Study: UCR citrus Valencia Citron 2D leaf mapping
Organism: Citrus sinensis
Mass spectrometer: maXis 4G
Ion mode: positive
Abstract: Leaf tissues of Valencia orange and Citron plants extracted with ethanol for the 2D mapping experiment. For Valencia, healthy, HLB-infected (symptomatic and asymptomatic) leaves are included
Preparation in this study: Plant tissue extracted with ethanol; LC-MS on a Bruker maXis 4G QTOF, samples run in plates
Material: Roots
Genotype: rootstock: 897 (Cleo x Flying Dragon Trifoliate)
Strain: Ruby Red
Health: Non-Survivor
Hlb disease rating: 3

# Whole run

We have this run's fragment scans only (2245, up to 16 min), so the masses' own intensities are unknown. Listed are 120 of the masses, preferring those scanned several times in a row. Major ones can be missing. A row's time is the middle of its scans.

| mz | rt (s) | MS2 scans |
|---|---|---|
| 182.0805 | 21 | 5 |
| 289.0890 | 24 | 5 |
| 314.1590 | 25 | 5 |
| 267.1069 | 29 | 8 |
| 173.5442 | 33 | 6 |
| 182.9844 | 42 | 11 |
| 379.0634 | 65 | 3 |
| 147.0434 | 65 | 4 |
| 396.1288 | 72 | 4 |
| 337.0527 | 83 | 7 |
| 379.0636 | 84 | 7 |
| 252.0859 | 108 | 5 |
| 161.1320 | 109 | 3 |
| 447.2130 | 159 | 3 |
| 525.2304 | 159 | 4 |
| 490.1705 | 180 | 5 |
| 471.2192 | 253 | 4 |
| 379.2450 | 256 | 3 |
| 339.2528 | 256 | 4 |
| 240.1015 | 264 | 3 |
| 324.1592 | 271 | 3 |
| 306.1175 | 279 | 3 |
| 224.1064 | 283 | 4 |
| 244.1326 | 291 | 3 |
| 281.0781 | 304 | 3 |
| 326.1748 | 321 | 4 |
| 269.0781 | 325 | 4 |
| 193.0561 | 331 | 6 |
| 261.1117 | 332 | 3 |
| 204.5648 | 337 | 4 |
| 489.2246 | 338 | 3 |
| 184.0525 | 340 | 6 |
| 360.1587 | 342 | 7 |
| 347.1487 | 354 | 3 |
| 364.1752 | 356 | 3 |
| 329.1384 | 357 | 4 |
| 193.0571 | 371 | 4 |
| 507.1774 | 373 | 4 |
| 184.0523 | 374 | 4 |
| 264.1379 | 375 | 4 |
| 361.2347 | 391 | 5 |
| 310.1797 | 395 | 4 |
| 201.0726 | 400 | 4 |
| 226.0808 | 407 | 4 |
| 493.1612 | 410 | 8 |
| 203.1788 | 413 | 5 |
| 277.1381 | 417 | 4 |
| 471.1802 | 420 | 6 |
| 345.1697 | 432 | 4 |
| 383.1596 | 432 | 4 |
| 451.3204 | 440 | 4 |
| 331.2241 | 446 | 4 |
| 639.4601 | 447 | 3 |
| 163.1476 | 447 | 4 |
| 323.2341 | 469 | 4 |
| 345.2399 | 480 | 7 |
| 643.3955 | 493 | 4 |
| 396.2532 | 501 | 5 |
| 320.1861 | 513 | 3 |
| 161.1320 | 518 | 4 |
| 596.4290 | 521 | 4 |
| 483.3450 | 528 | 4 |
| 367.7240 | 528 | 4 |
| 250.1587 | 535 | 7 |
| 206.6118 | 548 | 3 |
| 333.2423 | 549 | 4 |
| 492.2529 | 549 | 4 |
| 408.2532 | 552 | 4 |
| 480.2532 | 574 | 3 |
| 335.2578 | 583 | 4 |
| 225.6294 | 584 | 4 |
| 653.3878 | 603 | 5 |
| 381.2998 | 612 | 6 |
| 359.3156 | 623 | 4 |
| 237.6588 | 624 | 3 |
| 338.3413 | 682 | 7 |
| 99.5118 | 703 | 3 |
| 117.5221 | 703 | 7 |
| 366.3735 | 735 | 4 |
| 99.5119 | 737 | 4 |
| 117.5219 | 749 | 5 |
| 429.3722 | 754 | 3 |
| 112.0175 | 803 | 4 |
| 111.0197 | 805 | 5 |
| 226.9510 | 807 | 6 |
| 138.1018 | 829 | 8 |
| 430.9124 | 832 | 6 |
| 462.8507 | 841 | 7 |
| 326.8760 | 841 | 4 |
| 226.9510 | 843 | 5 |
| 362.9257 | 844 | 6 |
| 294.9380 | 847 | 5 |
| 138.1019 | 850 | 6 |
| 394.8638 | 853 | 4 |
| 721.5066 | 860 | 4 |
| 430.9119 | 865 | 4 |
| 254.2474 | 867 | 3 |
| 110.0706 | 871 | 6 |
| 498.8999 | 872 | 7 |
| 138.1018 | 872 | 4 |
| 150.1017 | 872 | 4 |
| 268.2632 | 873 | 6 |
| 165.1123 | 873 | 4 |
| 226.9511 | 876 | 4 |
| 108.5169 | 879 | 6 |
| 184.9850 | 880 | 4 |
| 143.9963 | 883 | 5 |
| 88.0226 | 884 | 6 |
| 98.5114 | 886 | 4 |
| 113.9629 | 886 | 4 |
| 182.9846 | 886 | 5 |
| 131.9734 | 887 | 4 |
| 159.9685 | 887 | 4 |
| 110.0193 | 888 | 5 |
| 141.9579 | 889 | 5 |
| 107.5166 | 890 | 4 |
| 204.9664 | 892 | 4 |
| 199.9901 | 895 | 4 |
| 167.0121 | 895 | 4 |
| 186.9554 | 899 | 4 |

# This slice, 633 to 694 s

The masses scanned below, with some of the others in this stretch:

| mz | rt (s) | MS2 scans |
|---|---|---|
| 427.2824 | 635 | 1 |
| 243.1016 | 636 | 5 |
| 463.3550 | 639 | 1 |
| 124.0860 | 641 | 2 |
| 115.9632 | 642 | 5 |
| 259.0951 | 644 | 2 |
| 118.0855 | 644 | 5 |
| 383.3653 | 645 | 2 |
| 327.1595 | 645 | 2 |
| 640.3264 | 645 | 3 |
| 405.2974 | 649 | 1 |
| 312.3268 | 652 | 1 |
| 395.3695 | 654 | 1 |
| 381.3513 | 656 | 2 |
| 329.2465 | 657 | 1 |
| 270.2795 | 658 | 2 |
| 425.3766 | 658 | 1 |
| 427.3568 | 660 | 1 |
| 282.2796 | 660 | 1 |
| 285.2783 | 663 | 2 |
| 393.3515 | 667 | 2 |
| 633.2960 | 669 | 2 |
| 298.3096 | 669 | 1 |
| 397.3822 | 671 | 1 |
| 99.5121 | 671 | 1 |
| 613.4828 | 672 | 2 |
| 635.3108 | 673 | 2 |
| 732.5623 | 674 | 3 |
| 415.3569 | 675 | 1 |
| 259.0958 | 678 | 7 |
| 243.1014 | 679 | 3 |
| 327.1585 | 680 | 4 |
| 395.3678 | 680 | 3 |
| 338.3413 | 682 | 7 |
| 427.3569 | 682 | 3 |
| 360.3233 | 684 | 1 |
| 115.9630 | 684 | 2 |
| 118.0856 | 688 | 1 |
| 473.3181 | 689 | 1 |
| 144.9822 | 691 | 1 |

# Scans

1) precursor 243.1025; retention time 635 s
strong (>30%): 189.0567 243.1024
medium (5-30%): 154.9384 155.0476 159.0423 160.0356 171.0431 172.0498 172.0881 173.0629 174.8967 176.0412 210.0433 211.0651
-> Best ion formula, uncertain: C15H15O3+. A better scan would help confirm this.

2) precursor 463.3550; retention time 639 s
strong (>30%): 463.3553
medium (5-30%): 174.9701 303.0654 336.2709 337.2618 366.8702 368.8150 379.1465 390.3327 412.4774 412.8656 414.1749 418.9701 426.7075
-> Best ion formula, uncertain: C30H48NaO2+. This ion alone may not settle the call. Some main peaks are unassigned, so the spectrum may be mixed.

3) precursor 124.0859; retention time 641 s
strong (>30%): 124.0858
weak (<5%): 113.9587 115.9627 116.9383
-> Best ion formula, uncertain: C6H10N3+. A better scan would help confirm this.

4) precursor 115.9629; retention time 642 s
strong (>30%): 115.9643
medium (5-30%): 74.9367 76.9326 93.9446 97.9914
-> Likely inorganic or metal-containing ion. A better scan would help confirm this. Confidence 0.76.

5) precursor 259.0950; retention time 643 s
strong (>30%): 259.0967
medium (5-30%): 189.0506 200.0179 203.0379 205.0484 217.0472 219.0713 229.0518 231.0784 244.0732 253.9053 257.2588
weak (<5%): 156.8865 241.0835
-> Ion formula C15H15O4+; adduct and structure open. A better scan would help confirm this.

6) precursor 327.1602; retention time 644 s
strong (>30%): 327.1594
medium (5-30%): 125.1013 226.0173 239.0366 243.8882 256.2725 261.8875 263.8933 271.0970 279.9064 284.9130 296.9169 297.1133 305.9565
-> Best ion formula, uncertain: C20H23O4+. A better scan would help confirm this.

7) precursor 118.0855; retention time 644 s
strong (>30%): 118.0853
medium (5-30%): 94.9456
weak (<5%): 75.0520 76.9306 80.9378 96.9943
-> Best ion formula, uncertain: C5H12NO2+. A better scan would help confirm this.

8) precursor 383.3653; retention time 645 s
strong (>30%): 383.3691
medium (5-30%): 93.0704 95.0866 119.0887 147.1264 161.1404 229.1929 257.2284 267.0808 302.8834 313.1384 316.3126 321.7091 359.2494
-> Best ion formula, uncertain: C28H47+. A better scan would help confirm this.

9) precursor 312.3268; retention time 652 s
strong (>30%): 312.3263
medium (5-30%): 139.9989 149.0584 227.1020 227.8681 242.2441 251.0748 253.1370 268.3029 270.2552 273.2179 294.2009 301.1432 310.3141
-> Best ion formula, uncertain: C20H42NO+. A better scan would help confirm this.

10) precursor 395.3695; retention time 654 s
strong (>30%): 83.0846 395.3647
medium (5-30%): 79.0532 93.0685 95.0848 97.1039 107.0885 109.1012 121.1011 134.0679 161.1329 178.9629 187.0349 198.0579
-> Small ions: 161.1329 C12H17+, 121.1011 C9H13+, 109.1012 C8H13+, 83.0846 C6H11+. Formula candidates: C29H47+, score 0.41. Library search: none.

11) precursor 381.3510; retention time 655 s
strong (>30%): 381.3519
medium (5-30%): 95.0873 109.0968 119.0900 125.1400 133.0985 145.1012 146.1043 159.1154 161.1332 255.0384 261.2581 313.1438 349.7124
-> Best ion formula, uncertain: C28H45+. A better scan would help confirm this.

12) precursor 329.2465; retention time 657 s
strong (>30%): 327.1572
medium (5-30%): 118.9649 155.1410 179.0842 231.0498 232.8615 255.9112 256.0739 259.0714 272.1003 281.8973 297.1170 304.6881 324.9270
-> Best ion formula, uncertain: C20H34NaO2+. This ion alone may not settle the call. Some main peaks are unassigned, so the spectrum may be mixed.

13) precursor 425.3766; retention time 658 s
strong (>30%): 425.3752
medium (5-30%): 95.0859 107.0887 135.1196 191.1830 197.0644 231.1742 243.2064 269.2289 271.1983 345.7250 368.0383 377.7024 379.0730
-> Ion formula C30H49O+; adduct and structure open. A better scan would help confirm this. Some main peaks are unassigned, so the spectrum may be mixed.

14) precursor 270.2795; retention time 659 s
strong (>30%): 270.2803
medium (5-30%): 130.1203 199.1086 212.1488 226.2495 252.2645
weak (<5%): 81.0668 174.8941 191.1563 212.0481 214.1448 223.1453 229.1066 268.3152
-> Best ion formula, uncertain: C17H36NO+. A better scan would help confirm this.

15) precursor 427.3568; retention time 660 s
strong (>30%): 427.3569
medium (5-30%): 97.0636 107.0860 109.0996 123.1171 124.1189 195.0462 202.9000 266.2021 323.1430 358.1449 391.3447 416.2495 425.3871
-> Best ion formula, uncertain: C29H47O2+.

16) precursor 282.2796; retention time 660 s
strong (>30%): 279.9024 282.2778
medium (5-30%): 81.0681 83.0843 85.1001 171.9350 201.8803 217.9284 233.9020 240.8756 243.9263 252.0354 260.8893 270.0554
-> Best ion formula, uncertain: C18H36NO+. Some main peaks are unassigned, so the spectrum may be mixed.

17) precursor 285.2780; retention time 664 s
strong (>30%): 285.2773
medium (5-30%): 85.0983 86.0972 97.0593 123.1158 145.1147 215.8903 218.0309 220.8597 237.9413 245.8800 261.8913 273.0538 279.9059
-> No confident formula. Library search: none.

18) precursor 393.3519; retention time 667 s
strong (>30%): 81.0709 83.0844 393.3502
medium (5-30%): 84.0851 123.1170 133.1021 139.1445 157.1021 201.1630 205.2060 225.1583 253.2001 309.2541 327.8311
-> Formula candidates: C29H45+, score 0.58. Assuming C29H45+: fragment formulas: 309.2541 C23H33+, 201.1630 C15H21+, 157.1021 C12H13+, 133.1021 C10H13+, 123.1170 C9H15+, 83.0844 C6H11+, 81.0709 C6H9+. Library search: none.

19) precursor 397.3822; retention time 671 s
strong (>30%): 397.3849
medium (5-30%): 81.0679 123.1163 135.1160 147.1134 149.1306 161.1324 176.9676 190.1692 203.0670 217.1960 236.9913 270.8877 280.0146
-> Best ion formula, uncertain: C29H49+. A better scan would help confirm this.

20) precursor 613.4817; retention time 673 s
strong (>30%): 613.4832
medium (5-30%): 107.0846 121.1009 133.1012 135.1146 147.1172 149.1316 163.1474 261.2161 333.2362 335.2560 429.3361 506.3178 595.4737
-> Best ion formula, uncertain: C39H65O5+. Confidence 0.79.
Assigned peaks: m/z 107.0846 C8H11+; m/z 121.1009 C9H13+; m/z 133.1012 C10H13+; m/z 147.1172 C11H15+; m/z 149.1316 C11H17+; m/z 163.1474 C12H19+; m/z 335.2560 C21H35O3+; m/z 429.3361 C28H45O3+; m/z 595.4737 C39H63O4+; m/z 613.4832 C39H65O5+ (precursor)

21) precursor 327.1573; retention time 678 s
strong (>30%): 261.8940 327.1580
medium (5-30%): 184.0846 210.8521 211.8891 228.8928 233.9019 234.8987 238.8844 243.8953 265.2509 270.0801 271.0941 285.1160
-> Best ion formula, uncertain: C20H23O4+. A better scan would help confirm this. Some main peaks are unassigned, so the spectrum may be mixed.

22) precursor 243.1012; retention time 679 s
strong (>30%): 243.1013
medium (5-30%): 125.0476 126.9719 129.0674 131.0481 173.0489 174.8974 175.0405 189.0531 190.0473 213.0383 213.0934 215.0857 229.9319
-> Ion formula C15H15O3+; adduct and structure open. A better scan would help confirm this.

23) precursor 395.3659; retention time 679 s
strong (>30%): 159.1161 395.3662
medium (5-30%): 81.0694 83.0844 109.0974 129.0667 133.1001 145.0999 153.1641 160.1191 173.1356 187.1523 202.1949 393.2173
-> Best ion formula, uncertain: C29H47+. A better scan would help confirm this.

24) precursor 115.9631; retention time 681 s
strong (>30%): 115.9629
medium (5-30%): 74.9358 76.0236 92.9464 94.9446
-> Likely inorganic or metal-containing ion. A better scan would help confirm this. Confidence 0.77.

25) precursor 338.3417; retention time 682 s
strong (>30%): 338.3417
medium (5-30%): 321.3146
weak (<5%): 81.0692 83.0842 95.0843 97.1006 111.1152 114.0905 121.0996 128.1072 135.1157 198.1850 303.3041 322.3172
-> Lipid FA 22:1 amide (C22H43NO, [M+H]+), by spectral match. Double-bond position and branching are not determined.
Assigned peaks: m/z 81.0692 C6H9+; m/z 83.0842 C6H11+; m/z 95.0843 C7H11+; m/z 97.1006 C7H13+; m/z 111.1152 C8H15+; m/z 114.0905 C6H12NO+; m/z 121.0996 C9H13+; m/z 128.1072 C7H14NO+; m/z 135.1157 C10H15+; m/z 198.1850 C12H24NO+; m/z 303.3041 C22H39+; m/z 321.3146 C22H41O+; m/z 338.3417 C22H44NO+ (precursor)

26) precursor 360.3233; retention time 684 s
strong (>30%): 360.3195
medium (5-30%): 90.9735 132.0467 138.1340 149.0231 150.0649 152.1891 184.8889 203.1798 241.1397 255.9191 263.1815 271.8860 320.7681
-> Appears at about the same time as scan 25, and together they fit one molecule, C22H43NO, as [M+H]+ there and [M+Na]+ here. So this ion is probably C22H43NNaO+.

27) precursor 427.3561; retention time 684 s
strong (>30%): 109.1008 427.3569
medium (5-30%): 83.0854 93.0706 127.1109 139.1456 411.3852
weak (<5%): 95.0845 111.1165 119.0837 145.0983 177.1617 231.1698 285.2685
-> Best ion formula, uncertain: C29H47O2+. Confidence 0.55.
Chance of each structure for C29H46O2 [M+H]+: CC(C)C(=O)CCC(C)C1CCC2(C)C3=C(CCC12C)C1(C)CCC(=O)C(C)C1CC3 20%; CC(O)C(C)C(C)C=CC(C)C1CCC2C3=CCC4CC(=O)CCC4(C)C3CCC21C 8%; CC(C)=CCCC(C)C1CCC2(C)C3=C(CCC12C)C1(C)CCC(O)C(C=O)C1CC3 5%; not listed 67%
Assigned peaks: m/z 83.0854 C6H11+; m/z 93.0706 C7H9+; m/z 95.0845 C7H11+; m/z 109.1008 C8H13+; m/z 111.1165 C8H15+; m/z 119.0837 C9H11+; m/z 127.1109 C8H15O+; m/z 177.1617 C13H21+; m/z 427.3569 C29H47O2+ (precursor)

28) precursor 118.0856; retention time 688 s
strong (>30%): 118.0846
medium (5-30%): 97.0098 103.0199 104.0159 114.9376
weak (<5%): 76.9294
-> Ion formula C5H12NO2+; adduct and structure open. A better scan would help confirm this.

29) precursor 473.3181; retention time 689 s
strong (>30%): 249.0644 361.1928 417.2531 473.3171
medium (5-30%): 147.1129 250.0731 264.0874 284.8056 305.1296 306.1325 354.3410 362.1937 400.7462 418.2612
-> Likely formula C29H45O3P ([M+H]+, ion C29H46O3P+). Confidence 0.87.
Chance of each structure for C29H45O3P [M+H]+: CC(C)(C)c1ccc(OP(C)(=O)Oc2ccc(C(C)(C)C)cc2C(C)(C)C)c(C(C)(C)C)c1 25%; bis(2,4-ditert-butylphenyl) methyl phosphite, COP(Oc1ccc(C(C)(C)C)cc1C(C)(C)C)Oc1ccc(C(C)(C)C)cc1C(C)(C)C 14%; Cc1cc(C(C)(C)C)c(OP(O)Oc2ccc(C(C)(C)C)cc2C(C)(C)C)c(C(C)(C)C)c1 11%; not listed 50%
Assigned peaks: m/z 249.0644 C13H14O3P+; m/z 305.1296 C17H22O3P+; m/z 361.1928 C21H30O3P+; m/z 417.2531 C25H38O3P+; m/z 473.3171 C29H46O3P+ (precursor)

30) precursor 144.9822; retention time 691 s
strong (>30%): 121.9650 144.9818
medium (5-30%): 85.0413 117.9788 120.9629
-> Likely inorganic or metal-containing ion. Confidence 0.80.

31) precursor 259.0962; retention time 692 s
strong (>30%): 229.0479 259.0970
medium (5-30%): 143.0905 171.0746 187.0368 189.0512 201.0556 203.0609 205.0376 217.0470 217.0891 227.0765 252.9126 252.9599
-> Likely formula C15H14O4 ([M+H]+, ion C15H15O4+).

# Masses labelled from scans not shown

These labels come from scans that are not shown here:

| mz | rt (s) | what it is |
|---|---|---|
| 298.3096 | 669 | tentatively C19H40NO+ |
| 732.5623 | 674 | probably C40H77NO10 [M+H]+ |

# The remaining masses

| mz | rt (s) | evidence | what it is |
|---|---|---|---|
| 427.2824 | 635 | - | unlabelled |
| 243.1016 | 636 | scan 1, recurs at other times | tentatively C15H15O3+ (perhaps background, or a peak's tail) |
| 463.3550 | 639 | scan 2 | tentatively C30H48NaO2+ (the spectrum may be mixed) |
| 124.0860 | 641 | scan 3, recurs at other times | tentatively C6H10N3+ (perhaps background, or a peak's tail) |
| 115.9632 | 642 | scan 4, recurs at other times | probably an inorganic or metal-containing ion (perhaps background, or a peak's tail) |
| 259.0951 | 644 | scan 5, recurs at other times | probably C15H15O4+ (perhaps background, or a peak's tail) |
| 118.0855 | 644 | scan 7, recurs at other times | tentatively C5H12NO2+ (perhaps background, or a peak's tail) |
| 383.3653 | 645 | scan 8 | tentatively C28H47+ |
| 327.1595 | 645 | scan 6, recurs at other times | tentatively C20H23O4+ (perhaps background, or a peak's tail) |
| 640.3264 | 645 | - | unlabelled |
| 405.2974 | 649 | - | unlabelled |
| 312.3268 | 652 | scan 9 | tentatively C20H42NO+ |
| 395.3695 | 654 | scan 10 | unlabelled |
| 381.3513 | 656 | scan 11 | tentatively C28H45+ |
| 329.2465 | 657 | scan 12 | tentatively C20H34NaO2+ (the spectrum may be mixed) |
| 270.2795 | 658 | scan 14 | tentatively C17H36NO+ |
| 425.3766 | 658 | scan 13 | probably C30H49O+ (the spectrum may be mixed) |
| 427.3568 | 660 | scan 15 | tentatively C29H47O2+ |
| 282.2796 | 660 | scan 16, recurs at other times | tentatively C18H36NO+ (the spectrum may be mixed) (perhaps background, or a peak's tail) |
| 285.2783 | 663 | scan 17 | unlabelled |
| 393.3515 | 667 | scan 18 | unlabelled |
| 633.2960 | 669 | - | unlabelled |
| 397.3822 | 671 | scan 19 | tentatively C29H49+ |
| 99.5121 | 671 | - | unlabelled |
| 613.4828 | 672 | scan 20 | tentatively C39H65O5+ |
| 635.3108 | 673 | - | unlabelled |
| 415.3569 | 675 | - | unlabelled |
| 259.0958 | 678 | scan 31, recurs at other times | probably C15H14O4 [M+H]+ (perhaps background, or a peak's tail) |
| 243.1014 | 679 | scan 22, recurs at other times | probably C15H15O3+ (perhaps background, or a peak's tail) |
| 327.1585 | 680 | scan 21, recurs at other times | tentatively C20H23O4+ (the spectrum may be mixed) (perhaps background, or a peak's tail) |
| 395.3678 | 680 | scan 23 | tentatively C29H47+ |
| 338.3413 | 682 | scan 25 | putatively FA 22:1 amide, C22H43NO [M+H]+, usually a lab contaminant |
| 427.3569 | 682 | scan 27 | tentatively C29H47O2+ |
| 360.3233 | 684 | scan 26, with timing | probably [M+Na]+ of the molecule that gives 338.3413 (putatively FA 22:1 amide), usually a lab contaminant |
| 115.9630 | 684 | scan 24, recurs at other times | probably an inorganic or metal-containing ion (perhaps background, or a peak's tail) |
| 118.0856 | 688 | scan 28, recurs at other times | probably C5H12NO2+ (perhaps background, or a peak's tail) |
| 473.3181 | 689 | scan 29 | probably C29H45O3P [M+H]+ |
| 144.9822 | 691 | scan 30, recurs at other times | probably an inorganic or metal-containing ion (perhaps background, or a peak's tail) |

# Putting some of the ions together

- At 682 s, 2 masses probably come from one molecule, putatively FA 22:1 amide (C22H43NO), usually a lab contaminant: 338.3413 [M+H]+ and 360.3233 [M+Na]+.